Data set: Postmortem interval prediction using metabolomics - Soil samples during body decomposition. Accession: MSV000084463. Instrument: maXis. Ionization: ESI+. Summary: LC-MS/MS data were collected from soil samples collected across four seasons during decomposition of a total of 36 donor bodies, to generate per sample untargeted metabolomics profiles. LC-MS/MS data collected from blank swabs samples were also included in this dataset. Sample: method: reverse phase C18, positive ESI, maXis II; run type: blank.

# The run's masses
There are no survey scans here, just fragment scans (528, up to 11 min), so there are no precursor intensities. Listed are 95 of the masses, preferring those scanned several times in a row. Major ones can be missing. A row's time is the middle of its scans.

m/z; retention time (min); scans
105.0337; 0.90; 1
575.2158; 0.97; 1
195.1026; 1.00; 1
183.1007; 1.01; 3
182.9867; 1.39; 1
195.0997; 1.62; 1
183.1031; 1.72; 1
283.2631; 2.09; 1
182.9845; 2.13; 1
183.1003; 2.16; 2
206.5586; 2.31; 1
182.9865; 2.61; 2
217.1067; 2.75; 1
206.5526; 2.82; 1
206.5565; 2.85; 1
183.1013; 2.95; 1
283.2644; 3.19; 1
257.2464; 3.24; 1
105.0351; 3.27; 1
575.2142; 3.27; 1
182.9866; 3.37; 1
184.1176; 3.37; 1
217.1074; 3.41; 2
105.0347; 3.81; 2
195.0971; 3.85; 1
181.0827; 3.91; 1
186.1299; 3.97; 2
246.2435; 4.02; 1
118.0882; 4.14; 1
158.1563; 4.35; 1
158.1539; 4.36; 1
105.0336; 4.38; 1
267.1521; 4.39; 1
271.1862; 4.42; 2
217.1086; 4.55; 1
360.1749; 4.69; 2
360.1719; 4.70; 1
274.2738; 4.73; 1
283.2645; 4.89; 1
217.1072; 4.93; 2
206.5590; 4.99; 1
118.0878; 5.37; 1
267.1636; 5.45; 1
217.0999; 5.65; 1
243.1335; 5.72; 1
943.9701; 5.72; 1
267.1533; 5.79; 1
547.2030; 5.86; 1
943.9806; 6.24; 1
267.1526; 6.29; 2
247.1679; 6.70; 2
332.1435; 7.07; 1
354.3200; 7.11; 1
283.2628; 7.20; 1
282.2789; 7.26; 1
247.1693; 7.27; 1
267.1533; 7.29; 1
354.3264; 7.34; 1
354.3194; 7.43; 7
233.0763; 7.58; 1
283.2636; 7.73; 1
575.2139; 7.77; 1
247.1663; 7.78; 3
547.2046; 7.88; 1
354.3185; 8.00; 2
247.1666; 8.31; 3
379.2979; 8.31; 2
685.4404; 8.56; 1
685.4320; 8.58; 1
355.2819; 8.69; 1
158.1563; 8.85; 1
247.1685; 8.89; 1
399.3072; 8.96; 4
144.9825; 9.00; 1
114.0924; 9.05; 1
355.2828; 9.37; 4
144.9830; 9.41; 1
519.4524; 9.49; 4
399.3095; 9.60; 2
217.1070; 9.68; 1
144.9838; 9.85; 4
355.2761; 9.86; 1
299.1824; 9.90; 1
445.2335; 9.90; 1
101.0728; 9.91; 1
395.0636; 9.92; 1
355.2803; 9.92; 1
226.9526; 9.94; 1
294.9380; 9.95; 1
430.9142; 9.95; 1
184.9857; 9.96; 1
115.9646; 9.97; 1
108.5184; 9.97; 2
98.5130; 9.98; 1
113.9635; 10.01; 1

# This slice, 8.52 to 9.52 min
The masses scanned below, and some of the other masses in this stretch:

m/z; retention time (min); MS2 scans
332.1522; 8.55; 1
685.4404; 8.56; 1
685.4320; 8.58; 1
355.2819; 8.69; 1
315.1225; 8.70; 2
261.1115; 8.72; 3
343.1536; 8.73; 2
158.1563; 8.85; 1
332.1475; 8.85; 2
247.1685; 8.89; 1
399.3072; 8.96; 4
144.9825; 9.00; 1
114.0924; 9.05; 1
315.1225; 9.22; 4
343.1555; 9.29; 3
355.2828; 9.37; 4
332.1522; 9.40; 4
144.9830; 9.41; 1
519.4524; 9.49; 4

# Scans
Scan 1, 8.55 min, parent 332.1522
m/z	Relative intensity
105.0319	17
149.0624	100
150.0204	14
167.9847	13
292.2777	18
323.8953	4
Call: Best ion formula, uncertain: C18H22NO5+. This scan alone may not settle the call. Some main peaks are unassigned, so the spectrum may be mixed.

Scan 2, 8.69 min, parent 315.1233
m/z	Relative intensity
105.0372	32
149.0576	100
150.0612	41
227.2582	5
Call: The ion is C18H19O5+. This scan alone may not settle the call. Some main peaks are unassigned, so the spectrum may be mixed.

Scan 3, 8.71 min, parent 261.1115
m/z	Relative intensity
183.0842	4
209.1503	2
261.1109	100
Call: Best ion formula, uncertain: C15H17O4+. This scan alone may not settle the call.

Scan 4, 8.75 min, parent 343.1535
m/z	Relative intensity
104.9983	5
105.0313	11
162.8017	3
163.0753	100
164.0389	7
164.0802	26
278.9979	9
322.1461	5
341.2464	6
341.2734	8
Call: Tentatively Di(propylene glycol) dibenzoate, CC(COCC(C)OC(=O)c1ccccc1)OC(=O)c1ccccc1 (C20H22O5, [M+H]+). This scan alone may not settle the call.
Peak assignments: 163.0753 C10H11O2+
Possible structures for C20H22O5 [M+H]+ (probability): Di(propylene glycol) dibenzoate, CC(COCC(C)OC(=O)c1ccccc1)OC(=O)c1ccccc1 0.66; 2-(2-benzoyloxypropoxy)propyl benzoate, CC(COC(=O)c1ccccc1)OCC(C)OC(=O)c1ccccc1 0.04; something else 0.30

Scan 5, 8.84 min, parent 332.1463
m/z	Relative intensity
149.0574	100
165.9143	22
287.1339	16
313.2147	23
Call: The ion is C18H22NO5+. This scan alone may not settle the call. Some main peaks are unassigned, so the spectrum may be mixed.

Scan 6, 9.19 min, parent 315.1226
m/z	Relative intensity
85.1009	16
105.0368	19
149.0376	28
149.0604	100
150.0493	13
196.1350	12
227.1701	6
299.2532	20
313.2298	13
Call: Likely Diethylene glycol dibenzoate, O=C(OCCOCCOC(=O)c1ccccc1)c1ccccc1 (C18H18O5, [M+H]+).
Peak assignments: 85.1009 C6H13+; 149.0604 C9H9O2+ (piece *CCOC(=O)c1ccccc1)
Possible structures for C18H18O5 [M+H]+ (probability): Diethylene glycol dibenzoate, O=C(OCCOCCOC(=O)c1ccccc1)c1ccccc1 0.82; something else 0.18

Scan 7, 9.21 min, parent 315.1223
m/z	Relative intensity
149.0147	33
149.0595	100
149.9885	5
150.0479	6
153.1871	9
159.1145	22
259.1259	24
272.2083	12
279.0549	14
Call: Best ion formula, uncertain: C18H19O5+. This scan alone may not settle the call.

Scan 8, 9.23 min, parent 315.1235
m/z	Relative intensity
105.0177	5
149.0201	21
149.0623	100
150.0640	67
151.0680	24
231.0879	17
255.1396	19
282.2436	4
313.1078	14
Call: Best ion formula, uncertain: C18H19O5+. This scan alone may not settle the call. Some main peaks are unassigned, so the spectrum may be mixed.

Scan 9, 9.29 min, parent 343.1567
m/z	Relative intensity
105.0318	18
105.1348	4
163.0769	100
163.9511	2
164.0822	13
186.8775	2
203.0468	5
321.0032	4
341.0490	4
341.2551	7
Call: Tentatively Di(propylene glycol) dibenzoate, CC(COCC(C)OC(=O)c1ccccc1)OC(=O)c1ccccc1 (C20H22O5, [M+H]+). This scan alone may not settle the call.
Peak assignments: 105.0318 C7H5O+; 163.0769 C10H11O2+
Possible structures for C20H22O5 [M+H]+ (probability): Di(propylene glycol) dibenzoate, CC(COCC(C)OC(=O)c1ccccc1)OC(=O)c1ccccc1 0.53; 2-(2-benzoyloxypropoxy)propyl benzoate, CC(COC(=O)c1ccccc1)OCC(C)OC(=O)c1ccccc1 0.09; 3-(3-benzoyloxypropoxy)propyl benzoate, O=C(OCCCOCCCOC(=O)c1ccccc1)c1ccccc1 0.08; 2-(1-benzoyloxypropan-2-yloxy)propyl benzoate, CC(COC(=O)c1ccccc1)OC(C)COC(=O)c1ccccc1 0.07; something else 0.23

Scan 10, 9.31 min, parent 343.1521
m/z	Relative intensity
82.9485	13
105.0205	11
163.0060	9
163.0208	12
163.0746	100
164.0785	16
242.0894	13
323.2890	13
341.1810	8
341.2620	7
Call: Likely Di(propylene glycol) dibenzoate, CC(COCC(C)OC(=O)c1ccccc1)OC(=O)c1ccccc1 (C20H22O5, [M+H]+).
Peak assignments: 163.0746 C10H11O2+ (piece *CC(C)OC(=O)c1ccccc1)
Possible structures for C20H22O5 [M+H]+ (probability): Di(propylene glycol) dibenzoate, CC(COCC(C)OC(=O)c1ccccc1)OC(=O)c1ccccc1 0.79; something else 0.21

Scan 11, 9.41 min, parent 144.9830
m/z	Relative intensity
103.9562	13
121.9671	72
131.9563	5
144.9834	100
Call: The ion is C5H2N2NaS+. This scan alone may not settle the call.

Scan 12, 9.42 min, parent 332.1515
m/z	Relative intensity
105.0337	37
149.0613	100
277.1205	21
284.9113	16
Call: The ion is C18H22NO5+. This scan alone may not settle the call.
Peak assignments: 105.0337 C7H5O+; 149.0613 C9H9O2+

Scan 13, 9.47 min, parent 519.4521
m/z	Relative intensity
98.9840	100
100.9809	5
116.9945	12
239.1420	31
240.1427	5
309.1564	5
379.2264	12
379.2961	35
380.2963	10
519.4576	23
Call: Candidate ion formulas, none certain: C30H64O4P+ 0.14. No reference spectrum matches.

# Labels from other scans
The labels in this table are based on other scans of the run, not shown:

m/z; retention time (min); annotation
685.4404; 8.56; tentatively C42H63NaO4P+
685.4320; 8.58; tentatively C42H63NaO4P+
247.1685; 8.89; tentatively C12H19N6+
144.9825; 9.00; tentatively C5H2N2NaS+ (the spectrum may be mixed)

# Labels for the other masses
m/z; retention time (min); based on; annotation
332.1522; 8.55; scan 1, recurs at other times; tentatively C18H22NO5+ (the spectrum may be mixed) (perhaps background, or a peak's tail)
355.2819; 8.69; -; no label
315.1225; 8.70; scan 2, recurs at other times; probably C18H19O5+ (the spectrum may be mixed) (perhaps background, or a peak's tail)
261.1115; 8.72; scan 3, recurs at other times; tentatively C15H17O4+ (perhaps background, or a peak's tail)
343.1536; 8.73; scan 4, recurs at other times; tentatively Di(propylene glycol) dibenzoate, C20H22O5 [M+H]+, usually a lab contaminant (perhaps background, or a peak's tail)
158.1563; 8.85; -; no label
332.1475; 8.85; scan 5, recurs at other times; probably C18H22NO5+ (the spectrum may be mixed) (perhaps background, or a peak's tail)
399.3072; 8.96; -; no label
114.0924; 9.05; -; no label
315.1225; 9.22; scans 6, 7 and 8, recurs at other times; likely Diethylene glycol dibenzoate, C18H18O5 [M+H]+, usually a lab contaminant (perhaps background, or a peak's tail)
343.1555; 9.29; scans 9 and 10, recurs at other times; likely Di(propylene glycol) dibenzoate, C20H22O5 [M+H]+, usually a lab contaminant (perhaps background, or a peak's tail)
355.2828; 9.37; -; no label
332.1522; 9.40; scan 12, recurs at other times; probably C18H22NO5+ (perhaps background, or a peak's tail)
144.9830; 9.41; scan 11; probably C5H2N2NaS+
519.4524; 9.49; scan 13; no label